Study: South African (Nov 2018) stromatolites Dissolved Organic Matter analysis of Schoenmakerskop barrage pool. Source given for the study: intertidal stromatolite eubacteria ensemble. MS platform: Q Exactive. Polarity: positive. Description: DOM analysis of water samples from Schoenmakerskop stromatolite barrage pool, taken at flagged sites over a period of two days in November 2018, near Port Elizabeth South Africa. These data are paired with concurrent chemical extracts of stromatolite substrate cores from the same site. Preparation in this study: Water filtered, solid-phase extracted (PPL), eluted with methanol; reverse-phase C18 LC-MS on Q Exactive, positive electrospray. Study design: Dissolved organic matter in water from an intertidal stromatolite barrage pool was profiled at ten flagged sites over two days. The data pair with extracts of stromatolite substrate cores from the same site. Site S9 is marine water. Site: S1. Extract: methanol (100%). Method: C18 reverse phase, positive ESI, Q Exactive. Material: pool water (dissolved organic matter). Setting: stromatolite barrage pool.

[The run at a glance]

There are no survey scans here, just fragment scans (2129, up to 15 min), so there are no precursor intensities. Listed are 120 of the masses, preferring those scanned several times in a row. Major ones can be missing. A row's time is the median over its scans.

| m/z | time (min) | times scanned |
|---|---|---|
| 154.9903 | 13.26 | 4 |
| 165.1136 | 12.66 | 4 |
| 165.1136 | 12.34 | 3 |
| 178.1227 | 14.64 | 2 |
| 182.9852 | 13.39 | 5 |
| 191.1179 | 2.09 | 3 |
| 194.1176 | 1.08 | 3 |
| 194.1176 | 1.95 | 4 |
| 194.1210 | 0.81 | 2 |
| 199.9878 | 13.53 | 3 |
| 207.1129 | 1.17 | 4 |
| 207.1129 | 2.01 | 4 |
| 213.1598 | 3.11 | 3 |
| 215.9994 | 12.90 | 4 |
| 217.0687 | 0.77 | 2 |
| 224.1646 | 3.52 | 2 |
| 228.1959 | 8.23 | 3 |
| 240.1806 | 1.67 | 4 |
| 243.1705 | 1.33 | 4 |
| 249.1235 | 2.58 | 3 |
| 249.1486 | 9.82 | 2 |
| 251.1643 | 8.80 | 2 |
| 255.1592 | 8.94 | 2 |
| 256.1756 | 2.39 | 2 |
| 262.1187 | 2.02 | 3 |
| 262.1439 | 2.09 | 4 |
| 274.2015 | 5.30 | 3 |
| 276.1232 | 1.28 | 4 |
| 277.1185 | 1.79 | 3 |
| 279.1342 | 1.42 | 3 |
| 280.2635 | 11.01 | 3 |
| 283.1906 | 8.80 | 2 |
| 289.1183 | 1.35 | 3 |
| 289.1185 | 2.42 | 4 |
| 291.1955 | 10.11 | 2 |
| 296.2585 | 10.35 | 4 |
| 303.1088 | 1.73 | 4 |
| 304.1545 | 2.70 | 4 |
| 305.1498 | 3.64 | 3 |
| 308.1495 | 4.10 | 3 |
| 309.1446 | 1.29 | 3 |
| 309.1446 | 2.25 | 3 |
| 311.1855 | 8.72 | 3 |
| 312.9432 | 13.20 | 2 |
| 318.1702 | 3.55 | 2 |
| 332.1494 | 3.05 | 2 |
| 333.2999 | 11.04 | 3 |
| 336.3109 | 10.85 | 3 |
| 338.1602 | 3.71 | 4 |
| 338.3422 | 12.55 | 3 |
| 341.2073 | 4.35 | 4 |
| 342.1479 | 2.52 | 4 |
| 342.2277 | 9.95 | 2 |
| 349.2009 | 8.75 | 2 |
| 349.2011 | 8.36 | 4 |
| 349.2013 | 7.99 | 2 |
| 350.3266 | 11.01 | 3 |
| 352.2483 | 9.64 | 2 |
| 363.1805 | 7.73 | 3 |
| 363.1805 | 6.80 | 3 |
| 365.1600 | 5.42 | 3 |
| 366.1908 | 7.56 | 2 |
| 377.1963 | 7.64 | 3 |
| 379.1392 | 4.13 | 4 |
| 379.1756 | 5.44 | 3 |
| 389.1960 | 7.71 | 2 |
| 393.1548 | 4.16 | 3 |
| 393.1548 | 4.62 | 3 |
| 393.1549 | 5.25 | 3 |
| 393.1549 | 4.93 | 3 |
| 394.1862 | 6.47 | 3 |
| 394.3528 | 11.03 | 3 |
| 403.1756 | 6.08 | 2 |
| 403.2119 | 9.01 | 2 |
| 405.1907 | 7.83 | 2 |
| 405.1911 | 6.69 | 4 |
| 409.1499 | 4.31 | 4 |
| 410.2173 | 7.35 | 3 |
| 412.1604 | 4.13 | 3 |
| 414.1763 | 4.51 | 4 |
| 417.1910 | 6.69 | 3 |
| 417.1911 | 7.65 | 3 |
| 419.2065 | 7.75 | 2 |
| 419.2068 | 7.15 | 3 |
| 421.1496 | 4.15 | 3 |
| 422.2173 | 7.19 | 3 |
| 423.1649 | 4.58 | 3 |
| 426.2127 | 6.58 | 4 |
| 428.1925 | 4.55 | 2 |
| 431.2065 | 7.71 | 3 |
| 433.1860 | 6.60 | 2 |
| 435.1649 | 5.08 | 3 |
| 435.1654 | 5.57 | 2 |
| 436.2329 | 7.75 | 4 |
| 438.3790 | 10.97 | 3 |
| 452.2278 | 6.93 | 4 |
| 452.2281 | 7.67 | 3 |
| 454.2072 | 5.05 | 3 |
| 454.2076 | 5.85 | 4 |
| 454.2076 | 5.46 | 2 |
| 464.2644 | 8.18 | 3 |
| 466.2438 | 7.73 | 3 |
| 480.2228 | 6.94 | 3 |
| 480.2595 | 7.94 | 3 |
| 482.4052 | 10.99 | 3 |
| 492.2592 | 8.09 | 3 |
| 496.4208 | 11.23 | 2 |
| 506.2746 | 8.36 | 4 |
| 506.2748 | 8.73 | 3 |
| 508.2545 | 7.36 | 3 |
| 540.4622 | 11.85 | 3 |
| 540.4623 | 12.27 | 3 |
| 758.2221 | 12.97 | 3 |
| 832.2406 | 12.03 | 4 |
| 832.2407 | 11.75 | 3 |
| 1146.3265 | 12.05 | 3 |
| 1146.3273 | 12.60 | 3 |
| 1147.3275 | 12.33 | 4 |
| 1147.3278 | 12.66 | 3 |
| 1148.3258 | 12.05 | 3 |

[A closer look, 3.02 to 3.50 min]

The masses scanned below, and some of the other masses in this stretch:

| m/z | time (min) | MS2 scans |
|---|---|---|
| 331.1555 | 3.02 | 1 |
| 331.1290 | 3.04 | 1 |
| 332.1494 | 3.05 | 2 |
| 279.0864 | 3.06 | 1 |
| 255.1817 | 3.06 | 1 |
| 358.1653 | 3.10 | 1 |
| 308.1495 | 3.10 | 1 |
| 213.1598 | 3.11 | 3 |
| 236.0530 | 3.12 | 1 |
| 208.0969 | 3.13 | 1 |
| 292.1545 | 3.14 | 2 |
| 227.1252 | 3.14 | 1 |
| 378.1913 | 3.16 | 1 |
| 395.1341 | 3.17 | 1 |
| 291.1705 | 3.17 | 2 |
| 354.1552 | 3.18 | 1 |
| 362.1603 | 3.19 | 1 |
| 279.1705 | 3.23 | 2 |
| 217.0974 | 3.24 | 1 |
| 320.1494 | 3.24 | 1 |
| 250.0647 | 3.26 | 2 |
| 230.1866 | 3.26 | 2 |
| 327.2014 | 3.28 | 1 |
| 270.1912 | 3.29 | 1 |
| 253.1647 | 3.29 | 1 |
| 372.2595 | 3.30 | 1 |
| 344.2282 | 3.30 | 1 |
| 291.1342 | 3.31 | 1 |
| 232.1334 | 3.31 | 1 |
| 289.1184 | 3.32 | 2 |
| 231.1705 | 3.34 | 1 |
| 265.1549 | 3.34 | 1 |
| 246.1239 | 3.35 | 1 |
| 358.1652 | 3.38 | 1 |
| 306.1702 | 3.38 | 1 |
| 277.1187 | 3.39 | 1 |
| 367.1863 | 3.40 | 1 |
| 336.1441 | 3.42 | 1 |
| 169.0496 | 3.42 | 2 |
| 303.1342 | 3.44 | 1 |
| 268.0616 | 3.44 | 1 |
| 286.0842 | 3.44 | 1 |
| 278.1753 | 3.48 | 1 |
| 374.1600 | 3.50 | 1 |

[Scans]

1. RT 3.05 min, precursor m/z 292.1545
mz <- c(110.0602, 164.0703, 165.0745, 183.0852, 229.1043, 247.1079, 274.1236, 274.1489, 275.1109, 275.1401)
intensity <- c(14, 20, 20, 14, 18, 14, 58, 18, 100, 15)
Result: By mass alone: 110.0602 C6H8NO+.

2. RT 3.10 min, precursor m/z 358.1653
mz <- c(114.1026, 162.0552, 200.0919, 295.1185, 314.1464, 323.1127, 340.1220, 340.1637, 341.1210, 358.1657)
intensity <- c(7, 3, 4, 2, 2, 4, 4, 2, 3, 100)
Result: By mass alone: 114.1026 C5H12N3+.

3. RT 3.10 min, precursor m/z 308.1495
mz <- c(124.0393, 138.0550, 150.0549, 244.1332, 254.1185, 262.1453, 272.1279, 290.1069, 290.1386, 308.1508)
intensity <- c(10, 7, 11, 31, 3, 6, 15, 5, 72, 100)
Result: C16H22NO5+; most likely C16H21NO5 as [M+H]+. No structure assigned.
Peak assignments: m/z 308.1508 C16H22NO5+ (precursor); m/z 290.1386 C16H20NO4+ (H2O lost); m/z 272.1279 C16H18NO3+ (2 H2O lost); m/z 244.1332 C15H18NO2+ (CH2O2 + H2O lost); m/z 150.0549 C8H8NO2+; m/z 138.0550 C7H8NO2+; m/z 124.0393 C6H6NO2+

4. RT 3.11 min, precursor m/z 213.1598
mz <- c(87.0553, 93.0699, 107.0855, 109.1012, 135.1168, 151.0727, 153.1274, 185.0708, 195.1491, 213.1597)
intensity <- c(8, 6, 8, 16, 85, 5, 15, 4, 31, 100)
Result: Ion formula C11H21N2O2+; adduct and structure open.
Peak assignments: m/z 213.1597 C11H21N2O2+ (precursor); m/z 195.1491 C11H19N2O+ (H2O lost); m/z 153.1274 C10H17O+ (CH4N2O lost); m/z 135.1168 C10H15+ (CH6N2O2 lost); m/z 109.1012 C8H13+; m/z 107.0855 C8H11+; m/z 93.0699 C7H9+; m/z 87.0553 C3H7N2O+

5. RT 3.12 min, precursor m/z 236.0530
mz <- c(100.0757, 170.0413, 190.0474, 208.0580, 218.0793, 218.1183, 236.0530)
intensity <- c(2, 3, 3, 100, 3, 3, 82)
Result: Ranked ion formulas (unconfirmed): C9H11NNaO5+ 0.24. Losses from the precursor: CO to 208.0580.

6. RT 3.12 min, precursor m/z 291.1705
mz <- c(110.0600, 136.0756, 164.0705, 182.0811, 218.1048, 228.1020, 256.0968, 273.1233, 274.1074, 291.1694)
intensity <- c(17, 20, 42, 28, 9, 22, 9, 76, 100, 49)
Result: By mass alone: 136.0756 C8H10NO+, 110.0600 C6H8NO+. Often a marker: 136.0756 (tyrosine immonium); isomers are possible.

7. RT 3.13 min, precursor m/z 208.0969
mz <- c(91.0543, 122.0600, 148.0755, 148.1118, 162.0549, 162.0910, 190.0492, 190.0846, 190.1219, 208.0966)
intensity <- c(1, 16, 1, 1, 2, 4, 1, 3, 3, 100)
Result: C11H14NO3+; most likely C11H13NO3 as [M+H]+. No structure assigned.
Peak assignments: m/z 208.0966 C11H14NO3+ (precursor); m/z 162.0910 C10H12NO+ (CH2O2 lost); m/z 162.0549 C9H8NO2+ (C2H6O lost); m/z 148.0755 C9H10NO+ (C2H4O2 lost); m/z 122.0600 C7H8NO+ (C4H6O2 lost); m/z 91.0543 C7H7+

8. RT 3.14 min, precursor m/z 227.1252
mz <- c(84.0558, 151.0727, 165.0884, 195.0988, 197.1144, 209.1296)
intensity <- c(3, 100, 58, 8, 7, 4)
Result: Ranked ion formulas (unconfirmed): C10H20NaO4+ 0.09.

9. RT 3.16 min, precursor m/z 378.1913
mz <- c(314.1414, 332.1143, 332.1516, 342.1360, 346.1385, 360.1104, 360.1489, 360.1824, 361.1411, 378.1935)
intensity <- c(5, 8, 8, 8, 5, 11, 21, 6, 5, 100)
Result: Not annotated.

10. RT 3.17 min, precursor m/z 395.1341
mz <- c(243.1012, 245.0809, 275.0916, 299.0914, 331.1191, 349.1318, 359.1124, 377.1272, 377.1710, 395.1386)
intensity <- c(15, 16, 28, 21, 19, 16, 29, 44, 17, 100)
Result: Losses from the precursor: 2 H2O to 359.1124.

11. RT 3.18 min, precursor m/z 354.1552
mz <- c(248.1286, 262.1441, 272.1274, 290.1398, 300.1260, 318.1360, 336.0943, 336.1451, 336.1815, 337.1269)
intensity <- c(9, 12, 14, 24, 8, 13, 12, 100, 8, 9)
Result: Ranked ion formulas (unconfirmed): C17H24NO7+ 0.79. The first would be C17H23NO7 as [M+H]+. Assuming C17H24NO7+: fragment formulas: 336.1451 C17H22NO6+, 272.1274 C16H18NO3+, 262.1441 C15H20NO3+, 248.1286 C14H18NO3+. Losses from the precursor: H2O to 336.1451, CH2O2 + H2O to 290.1398.

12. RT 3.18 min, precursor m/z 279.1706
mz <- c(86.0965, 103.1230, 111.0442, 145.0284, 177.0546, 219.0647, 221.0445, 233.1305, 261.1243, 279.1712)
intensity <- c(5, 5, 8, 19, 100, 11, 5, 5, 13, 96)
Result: Tentatively Feruloylcadaverine, COc1cc(C=CC(=O)NCCCCCN)ccc1O (C15H22N2O3, [M+H]+).
Peak assignments: m/z 279.1712 C15H23N2O3+ (precursor); m/z 177.0546 C10H9O3+; m/z 145.0284 C9H5O2+; m/z 111.0442 C6H7O2+; m/z 103.1230 C5H15N2+; m/z 86.0965 C5H12N+
Ranked candidates for C15H22N2O3 [M+H]+: Feruloylcadaverine, COc1cc(C=CC(=O)NCCCCCN)ccc1O, p=0.61; none of these, p=0.39

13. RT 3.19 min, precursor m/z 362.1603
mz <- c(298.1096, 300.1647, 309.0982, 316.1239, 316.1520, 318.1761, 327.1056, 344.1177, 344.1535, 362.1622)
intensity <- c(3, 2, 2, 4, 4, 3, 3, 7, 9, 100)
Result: No annotation.

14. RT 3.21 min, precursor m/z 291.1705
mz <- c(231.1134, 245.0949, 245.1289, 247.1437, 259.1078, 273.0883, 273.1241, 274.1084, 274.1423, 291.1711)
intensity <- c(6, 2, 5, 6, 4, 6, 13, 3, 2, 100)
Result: Tentative composition C16H23N2O3+. This spectrum alone may not be enough to confirm it.

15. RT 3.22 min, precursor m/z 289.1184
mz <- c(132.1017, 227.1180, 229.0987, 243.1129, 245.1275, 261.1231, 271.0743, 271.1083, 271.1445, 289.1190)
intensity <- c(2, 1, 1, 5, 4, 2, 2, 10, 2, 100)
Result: C15H17N2O4+; most likely C15H16N2O4 as [M+H]+. No structure assigned.
Peak assignments: m/z 289.1190 C15H17N2O4+ (precursor); m/z 271.1083 C15H15N2O3+ (H2O lost); m/z 261.1231 C14H17N2O3+ (CO lost); m/z 245.1275 C14H17N2O2+ (CO2 lost); m/z 243.1129 C14H15N2O2+ (CH2O2 lost); m/z 227.1180 C14H15N2O+ (CH2O3 lost)
Ranked candidates for C15H16N2O4 [M+H]+: Apaziquone, Cn1c(C=CCO)c(CO)c2c1C(=O)C=C(N1CC1)C2=O, p=0.27; CC1=NC(=Cc2[nH]c(C)c(C(=O)O)c2C)C(C)=C1C(=O)O, p=0.04; none of these, p=0.69

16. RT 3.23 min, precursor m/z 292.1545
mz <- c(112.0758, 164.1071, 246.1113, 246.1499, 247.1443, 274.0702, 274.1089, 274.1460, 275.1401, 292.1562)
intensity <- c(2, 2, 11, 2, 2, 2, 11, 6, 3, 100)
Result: Losses from the precursor: CH2O2 to 246.1499, C2H6O to 246.1113. By mass alone: 164.1071 C10H14NO+, 112.0758 C6H10NO+.

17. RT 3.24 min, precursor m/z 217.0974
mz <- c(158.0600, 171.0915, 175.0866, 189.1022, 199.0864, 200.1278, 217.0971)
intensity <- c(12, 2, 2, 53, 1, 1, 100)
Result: Ion formula C12H13N2O2+; adduct and structure open.
Peak assignments: m/z 217.0971 C12H13N2O2+ (precursor); m/z 189.1022 C11H13N2O+ (CO lost); m/z 158.0600 C10H8NO+ (C2H5NO lost)

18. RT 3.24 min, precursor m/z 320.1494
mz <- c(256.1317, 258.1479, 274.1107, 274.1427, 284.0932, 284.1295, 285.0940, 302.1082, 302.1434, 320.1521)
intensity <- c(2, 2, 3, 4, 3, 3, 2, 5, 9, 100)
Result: Losses from the precursor: CH2O2 to 274.1427.

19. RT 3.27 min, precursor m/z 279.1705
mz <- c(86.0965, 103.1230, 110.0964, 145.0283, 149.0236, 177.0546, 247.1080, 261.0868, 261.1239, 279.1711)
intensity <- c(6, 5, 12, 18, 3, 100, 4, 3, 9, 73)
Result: Tentatively Feruloylcadaverine, COc1cc(C=CC(=O)NCCCCCN)ccc1O (C15H22N2O3, [M+H]+). Likely class: Cinnamic acids and derivatives.
Peak assignments: m/z 279.1711 C15H23N2O3+ (precursor); m/z 177.0546 C10H9O3+; m/z 145.0283 C9H5O2+; m/z 110.0964 C7H12N+; m/z 103.1230 C5H15N2+; m/z 86.0965 C5H12N+
Ranked candidates for C15H22N2O3 [M+H]+: Feruloylcadaverine, COc1cc(C=CC(=O)NCCCCCN)ccc1O, p=0.63; none of these, p=0.37

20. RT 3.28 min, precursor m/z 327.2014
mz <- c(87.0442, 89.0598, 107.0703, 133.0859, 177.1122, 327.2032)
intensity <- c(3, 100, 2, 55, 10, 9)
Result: Ion formula C14H31O8+; adduct and structure open.
Peak assignments: m/z 327.2032 C14H31O8+ (precursor); m/z 177.1122 C8H17O4+; m/z 133.0859 C6H13O3+; m/z 89.0598 C4H9O2+

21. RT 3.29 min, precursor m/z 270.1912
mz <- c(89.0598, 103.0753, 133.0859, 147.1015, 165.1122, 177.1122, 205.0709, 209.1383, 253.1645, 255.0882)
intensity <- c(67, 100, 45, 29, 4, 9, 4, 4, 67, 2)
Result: C11H24O6, seen as [M+NH4]+; assigned to 2,5,8,11,14-Pentaoxahexadecan-16-ol, COCCOCCOCCOCCOCCO. Likely class: Organooxygen compounds.
Peak assignments: m/z 253.1645 C11H25O6+ (NH3 lost); m/z 177.1122 C8H17O4+; m/z 147.1015 C7H15O3+; m/z 133.0859 C6H13O3+; m/z 103.0753 C5H11O2+; m/z 89.0598 C4H9O2+
Ranked candidates for C11H24O6 [M+NH4]+: 2,5,8,11,14-Pentaoxahexadecan-16-ol, COCCOCCOCCOCCOCCO, p=0.95; none of these, p=0.05

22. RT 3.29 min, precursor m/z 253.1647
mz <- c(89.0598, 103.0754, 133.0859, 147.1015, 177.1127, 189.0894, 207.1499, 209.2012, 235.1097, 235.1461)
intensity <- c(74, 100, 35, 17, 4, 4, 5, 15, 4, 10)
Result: Elutes with scan 21, and the two masses fit one molecule, C11H24O6, as [M+NH4]+ there and [M+H]+ here. From this scan alone: Ranked ion formulas (unconfirmed): C11H25O6+ 0.64. The first would be C11H24O6 as [M+H]+. Assuming C11H25O6+: fragment formulas: 177.1127 C8H17O4+, 147.1015 C7H15O3+, 133.0859 C6H13O3+, 103.0754 C5H11O2+, 89.0598 C4H9O2+.

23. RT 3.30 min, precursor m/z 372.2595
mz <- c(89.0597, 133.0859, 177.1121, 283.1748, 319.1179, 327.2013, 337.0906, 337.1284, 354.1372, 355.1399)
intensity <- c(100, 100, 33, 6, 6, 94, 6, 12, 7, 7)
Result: C16H38NO8+; most likely C16H34O8 as [M+NH4]+. No structure assigned. Likely class: Organooxygen compounds.
Peak assignments: m/z 327.2013 C14H31O8+ (C2H7N lost); m/z 283.1748 C12H27O7+ (C4H11NO lost); m/z 177.1121 C8H17O4+; m/z 133.0859 C6H13O3+; m/z 89.0597 C4H9O2+
Ranked candidates for C16H34O8 [M+NH4]+: CCOCCOCCOCCOCCOCCOCCOCCO, p=0.20; none of these, p=0.80

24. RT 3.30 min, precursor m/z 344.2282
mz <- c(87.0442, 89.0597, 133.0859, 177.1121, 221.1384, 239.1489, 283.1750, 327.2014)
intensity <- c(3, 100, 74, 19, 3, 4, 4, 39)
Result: Likely heptaethylene glycol, OCCOCCOCCOCCOCCOCCOCCO (C14H30O8, [M+NH4]+). Likely class: Organooxygen compounds.
Peak assignments: m/z 327.2014 C14H31O8+ (NH3 lost); m/z 177.1121 C8H17O4+; m/z 133.0859 C6H13O3+; m/z 89.0597 C4H9O2+
Ranked candidates for C14H30O8 [M+NH4]+: heptaethylene glycol, OCCOCCOCCOCCOCCOCCOCCO, p=0.80; none of these, p=0.20

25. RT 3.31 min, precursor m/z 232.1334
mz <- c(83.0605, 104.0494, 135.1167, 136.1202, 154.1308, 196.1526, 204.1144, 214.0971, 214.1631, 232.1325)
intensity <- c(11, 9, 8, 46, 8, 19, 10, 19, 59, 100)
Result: Ion formula C14H18NO2+; adduct and structure open. This scan alone may not settle the call.

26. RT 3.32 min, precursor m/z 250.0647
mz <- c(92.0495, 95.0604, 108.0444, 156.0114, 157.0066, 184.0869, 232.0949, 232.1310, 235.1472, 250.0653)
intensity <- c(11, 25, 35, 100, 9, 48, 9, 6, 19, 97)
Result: Level 3: C11H11N3O2S | [M+H]+ | Sulfapyridine or isomer | Nc1ccc(S(=O)(=O)Nc2ccccn2)cc1. (Benzenoids > Benzene and substituted derivatives).
Peak assignments: m/z 250.0653 C11H12N3O2S+ (precursor); m/z 184.0869 C11H10N3+ (H2O2S lost); m/z 157.0066 C5H5N2O2S+ (C6H7N lost); m/z 156.0114 C6H6NO2S+ (C5H6N2 lost); m/z 108.0444 C6H6NO+; m/z 95.0604 C5H7N2+; m/z 92.0495 C6H6N+

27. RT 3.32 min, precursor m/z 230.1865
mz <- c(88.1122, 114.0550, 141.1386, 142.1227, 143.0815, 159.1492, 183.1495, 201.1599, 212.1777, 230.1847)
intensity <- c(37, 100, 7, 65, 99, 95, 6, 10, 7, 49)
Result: C11H24N3O2+; most likely C11H23N3O2 as [M+H]+. No structure assigned. Likely class: Carboxylic acids and derivatives.
Peak assignments: m/z 230.1847 C11H24N3O2+ (precursor); m/z 201.1599 C10H21N2O2+ (CH3N lost); m/z 183.1495 C10H19N2O+ (CH5NO lost); m/z 159.1492 C8H19N2O+ (C3H5NO lost); m/z 143.0815 C6H11N2O2+ (C5H13N lost); m/z 142.1227 C8H16NO+ (C3H8N2O lost); m/z 141.1386 C8H17N2+ (C3H7NO2 lost); m/z 114.0550 C5H8NO2+; m/z 88.1122 C5H14N+

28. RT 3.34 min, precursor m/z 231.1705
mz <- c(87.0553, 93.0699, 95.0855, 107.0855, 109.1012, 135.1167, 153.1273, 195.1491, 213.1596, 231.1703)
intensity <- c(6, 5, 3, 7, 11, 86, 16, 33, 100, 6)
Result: C11H23N2O3+; most likely C11H22N2O3 as [M+H]+. No structure assigned.
Peak assignments: m/z 231.1703 C11H23N2O3+ (precursor); m/z 213.1596 C11H21N2O2+ (H2O lost); m/z 195.1491 C11H19N2O+ (2 H2O lost); m/z 153.1273 C10H17O+ (CH6N2O2 lost); m/z 135.1167 C10H15+; m/z 109.1012 C8H13+; m/z 107.0855 C8H11+; m/z 93.0699 C7H9+; m/z 87.0553 C3H7N2O+

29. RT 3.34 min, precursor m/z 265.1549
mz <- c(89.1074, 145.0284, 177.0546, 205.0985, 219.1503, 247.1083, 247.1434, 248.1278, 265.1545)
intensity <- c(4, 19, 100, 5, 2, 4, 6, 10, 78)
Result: [M+H]+ of C14H20N2O3: Feruloylputrescine, COc1cc(C=CC(=O)NCCCCN)ccc1O, or an isomer much like it. Likely class: Cinnamic acids and derivatives.
Peak assignments: m/z 265.1545 C14H21N2O3+ (precursor); m/z 248.1278 C14H18NO3+ (NH3 lost); m/z 247.1434 C14H19N2O2+ (H2O lost); m/z 177.0546 C10H9O3+ (C4H12N2 lost); m/z 145.0284 C9H5O2+; m/z 89.1074 C4H13N2+
Ranked candidates for C14H20N2O3 [M+H]+: Feruloylputrescine, COc1cc(C=CC(=O)NCCCCN)ccc1O, p=0.49; none of these, p=0.51

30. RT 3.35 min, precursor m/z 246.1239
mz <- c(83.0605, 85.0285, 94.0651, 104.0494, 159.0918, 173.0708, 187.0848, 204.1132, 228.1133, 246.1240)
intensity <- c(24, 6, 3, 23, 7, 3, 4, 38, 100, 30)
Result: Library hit: 4-Acetamidoantipyrine; C13H15N3O2; [M+H]+; CC(=O)Nc1c(C)n(C)n(-c2ccccc2)c1=O. Isomers are not excluded.
Peak assignments: m/z 246.1240 C13H16N3O2+ (precursor); m/z 228.1133 C13H14N3O+ (H2O lost); m/z 204.1132 C11H14N3O+ (C2H2O lost); m/z 173.0708 C10H9N2O+ (C3H7NO lost); m/z 159.0918 C10H11N2+ (C3H5NO2 lost); m/z 104.0494 C7H6N+; m/z 94.0651 C6H8N+; m/z 83.0605 C4H7N2+

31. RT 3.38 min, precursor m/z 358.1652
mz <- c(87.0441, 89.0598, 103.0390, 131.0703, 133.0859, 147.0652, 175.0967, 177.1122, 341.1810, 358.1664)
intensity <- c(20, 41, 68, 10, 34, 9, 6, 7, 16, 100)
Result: Ranked ion formulas (unconfirmed): C20H24NO5+ 0.81. Assuming C20H24NO5+: fragment formulas: 175.0967 C8H15O4+, 147.0652 C6H11O4+, 131.0703 C6H11O3+, 103.0390 C4H7O3+, 87.0441 C4H7O2+.

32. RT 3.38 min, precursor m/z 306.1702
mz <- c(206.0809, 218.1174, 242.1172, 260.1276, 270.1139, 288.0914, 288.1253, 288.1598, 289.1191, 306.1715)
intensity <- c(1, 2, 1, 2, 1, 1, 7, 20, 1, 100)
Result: C17H24NO4+; most likely C17H23NO4 as [M+H]+. No structure assigned.
Peak assignments: m/z 306.1715 C17H24NO4+ (precursor); m/z 288.1598 C17H22NO3+ (H2O lost); m/z 260.1276 C15H18NO3+ (C2H6O lost); m/z 242.1172 C15H16NO2+; m/z 218.1174 C13H16NO2+ (C4H8O2 lost); m/z 206.0809 C11H12NO3+

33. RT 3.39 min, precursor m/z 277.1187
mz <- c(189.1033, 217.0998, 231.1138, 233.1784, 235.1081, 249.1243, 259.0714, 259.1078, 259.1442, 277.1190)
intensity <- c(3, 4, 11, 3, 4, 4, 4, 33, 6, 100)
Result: Ion formula C14H17N2O4+; adduct and structure open.
Peak assignments: m/z 277.1190 C14H17N2O4+ (precursor); m/z 259.1078 C14H15N2O3+ (H2O lost); m/z 235.1081 C12H15N2O3+ (C2H2O lost)

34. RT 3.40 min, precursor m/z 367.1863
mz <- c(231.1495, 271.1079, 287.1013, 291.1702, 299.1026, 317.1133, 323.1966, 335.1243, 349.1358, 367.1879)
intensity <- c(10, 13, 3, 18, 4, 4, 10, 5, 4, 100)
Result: Ranked ion formulas (unconfirmed): C18H27N2O6+ 0.76. The first would be C18H26N2O6 as [M+H]+. Assuming C18H27N2O6+: peaks explained: 323.1966 C17H27N2O4+, 291.1702 C16H23N2O3+, 271.1079 C15H15N2O3+, 231.1495 C14H19N2O+. Losses from the precursor: CO2 to 323.1966.

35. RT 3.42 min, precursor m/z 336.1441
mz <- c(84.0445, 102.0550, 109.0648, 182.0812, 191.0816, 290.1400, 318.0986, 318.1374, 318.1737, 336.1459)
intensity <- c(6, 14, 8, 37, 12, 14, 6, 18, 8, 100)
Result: C17H22NO6+; most likely C17H21NO6 as [M+H]+. No structure assigned.
Peak assignments: m/z 336.1459 C17H22NO6+ (precursor); m/z 182.0812 C9H12NO3+; m/z 109.0648 C7H9O+; m/z 102.0550 C4H8NO2+; m/z 84.0445 C4H6NO+

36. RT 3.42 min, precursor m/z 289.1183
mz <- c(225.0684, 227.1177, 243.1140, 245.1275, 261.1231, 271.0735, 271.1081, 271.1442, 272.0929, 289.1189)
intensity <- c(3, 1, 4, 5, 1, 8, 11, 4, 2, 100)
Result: C15H17N2O4+; most likely C15H16N2O4 as [M+H]+. No structure assigned.

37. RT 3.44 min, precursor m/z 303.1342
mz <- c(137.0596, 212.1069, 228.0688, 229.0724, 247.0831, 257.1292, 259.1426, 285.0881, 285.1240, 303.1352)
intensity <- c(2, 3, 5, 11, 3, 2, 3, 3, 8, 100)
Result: Ion formula C16H19N2O4+; adduct and structure open.
Peak assignments: m/z 303.1352 C16H19N2O4+ (precursor); m/z 285.1240 C16H17N2O3+ (H2O lost); m/z 257.1292 C15H17N2O2+ (CH2O2 lost); m/z 247.0831 C13H13NO4+•; m/z 229.0724 C13H11NO3+•; m/z 212.1069 C14H14NO+ (C2H5NO3 lost); m/z 137.0596 C8H9O2+

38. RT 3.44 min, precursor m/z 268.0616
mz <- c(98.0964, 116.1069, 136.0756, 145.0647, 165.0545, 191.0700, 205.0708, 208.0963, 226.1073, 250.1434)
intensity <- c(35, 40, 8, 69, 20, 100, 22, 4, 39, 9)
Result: By mass alone: 116.1069 C6H14NO+.

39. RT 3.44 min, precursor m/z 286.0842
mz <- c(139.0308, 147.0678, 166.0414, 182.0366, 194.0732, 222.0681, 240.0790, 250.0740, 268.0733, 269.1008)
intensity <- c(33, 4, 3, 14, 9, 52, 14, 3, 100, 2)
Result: C13H17ClNO4+; most likely C13H16ClNO4 as [M+H]+. No structure assigned. Likely class: Organooxygen compounds.
Peak assignments: m/z 268.0733 C13H15ClNO3+ (H2O lost); m/z 240.0790 C12H15ClNO2+ (CH2O2 lost); m/z 222.0681 C12H13ClNO+ (CH2O2 + H2O lost); m/z 194.0732 C11H13ClN+ (C2H4O4 lost); m/z 182.0366 C9H9ClNO+; m/z 139.0308 C8H8Cl+

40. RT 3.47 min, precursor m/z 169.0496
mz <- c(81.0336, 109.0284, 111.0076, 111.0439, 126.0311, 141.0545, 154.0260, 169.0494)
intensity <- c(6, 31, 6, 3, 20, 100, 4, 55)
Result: C8H9O4+; most likely C8H8O4 as [M+H]+. No structure assigned.
Peak assignments: m/z 169.0494 C8H9O4+ (precursor); m/z 141.0545 C7H9O3+ (CO lost); m/z 126.0311 C6H6O3+•; m/z 111.0076 C5H3O3+ (C3H6O lost); m/z 109.0284 C6H5O2+ (C2H4O2 lost); m/z 81.0336 C5H5O+ (C3H4O3 lost)

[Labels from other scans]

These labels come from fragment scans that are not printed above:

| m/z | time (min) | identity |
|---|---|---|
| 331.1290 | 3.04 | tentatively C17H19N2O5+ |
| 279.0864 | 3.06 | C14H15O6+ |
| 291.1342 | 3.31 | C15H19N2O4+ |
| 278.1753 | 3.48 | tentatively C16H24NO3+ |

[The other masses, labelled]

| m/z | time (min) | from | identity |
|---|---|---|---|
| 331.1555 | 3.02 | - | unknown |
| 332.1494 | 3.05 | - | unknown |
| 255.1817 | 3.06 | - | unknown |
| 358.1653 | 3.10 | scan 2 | unknown |
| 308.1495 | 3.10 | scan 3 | probably C16H21NO5 [M+H]+ |
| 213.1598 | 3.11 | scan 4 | C11H21N2O2+ |
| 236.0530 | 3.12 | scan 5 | unknown |
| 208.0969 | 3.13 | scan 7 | probably C11H13NO3 [M+H]+ |
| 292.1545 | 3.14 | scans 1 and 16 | unknown |
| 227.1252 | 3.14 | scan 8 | unknown |
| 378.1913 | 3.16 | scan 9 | unknown |
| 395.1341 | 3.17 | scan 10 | unknown |
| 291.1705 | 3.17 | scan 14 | tentatively C16H23N2O3+ |
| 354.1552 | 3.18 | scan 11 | unknown |
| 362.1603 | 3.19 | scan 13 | unknown |
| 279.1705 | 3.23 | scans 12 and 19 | tentatively Feruloylcadaverine, C15H22N2O3 [M+H]+ |
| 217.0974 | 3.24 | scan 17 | C12H13N2O2+ |
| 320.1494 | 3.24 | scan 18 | unknown |
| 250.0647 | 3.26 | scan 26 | tentatively Sulfapyridine or an isomer, C11H11N3O2S [M+H]+, often an added standard |
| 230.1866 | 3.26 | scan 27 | probably C11H23N3O2 [M+H]+ |
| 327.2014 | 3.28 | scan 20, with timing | probably [M+H]+ of the molecule that gives 344.2282 (likely heptaethylene glycol), usually a lab contaminant |
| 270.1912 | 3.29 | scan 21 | 2,5,8,11,14-Pentaoxahexadecan-16-ol, C11H24O6 [M+NH4]+, usually a lab contaminant |
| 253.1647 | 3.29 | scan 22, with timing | probably [M+H]+ of the molecule that gives 270.1912 (2,5,8,11,14-Pentaoxahexadecan-16-ol), usually a lab contaminant |
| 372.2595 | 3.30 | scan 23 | probably C16H34O8 [M+NH4]+ |
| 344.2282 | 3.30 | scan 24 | likely heptaethylene glycol, C14H30O8 [M+NH4]+, usually a lab contaminant |
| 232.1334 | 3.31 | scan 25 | probably C14H18NO2+ |
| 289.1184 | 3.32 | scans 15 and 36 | probably C15H16N2O4 [M+H]+ |
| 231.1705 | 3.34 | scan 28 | probably C11H22N2O3 [M+H]+ |
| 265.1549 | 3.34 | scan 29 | Feruloylputrescine or an isomer, C14H20N2O3 [M+H]+ |
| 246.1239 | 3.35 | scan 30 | putatively 4-Acetamidoantipyrine, C13H15N3O2 [M+H]+ |
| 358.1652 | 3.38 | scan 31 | unknown |
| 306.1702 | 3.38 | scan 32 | probably C17H23NO4 [M+H]+ |
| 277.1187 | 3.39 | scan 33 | C14H17N2O4+ |
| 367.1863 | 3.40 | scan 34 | unknown |
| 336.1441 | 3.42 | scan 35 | probably C17H21NO6 [M+H]+ |
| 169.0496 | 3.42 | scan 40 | probably C8H8O4 [M+H]+ |
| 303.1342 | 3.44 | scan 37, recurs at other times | C16H19N2O4+ (perhaps background, or a peak's tail) |
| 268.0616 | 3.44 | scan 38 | unknown |
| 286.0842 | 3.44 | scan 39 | probably C13H16ClNO4 [M+H]+ |
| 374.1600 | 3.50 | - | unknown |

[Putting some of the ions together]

- At 3.29 min, 2 masses probably come from one molecule, 2,5,8,11,14-Pentaoxahexadecan-16-ol (C11H24O6), usually a lab contaminant: 270.1912 [M+NH4]+ and 253.1647 [M+H]+.
- At 3.30 min, 2 masses probably come from one molecule, likely heptaethylene glycol (C14H30O8), usually a lab contaminant: 344.2282 [M+NH4]+ and 327.2014 [M+H]+.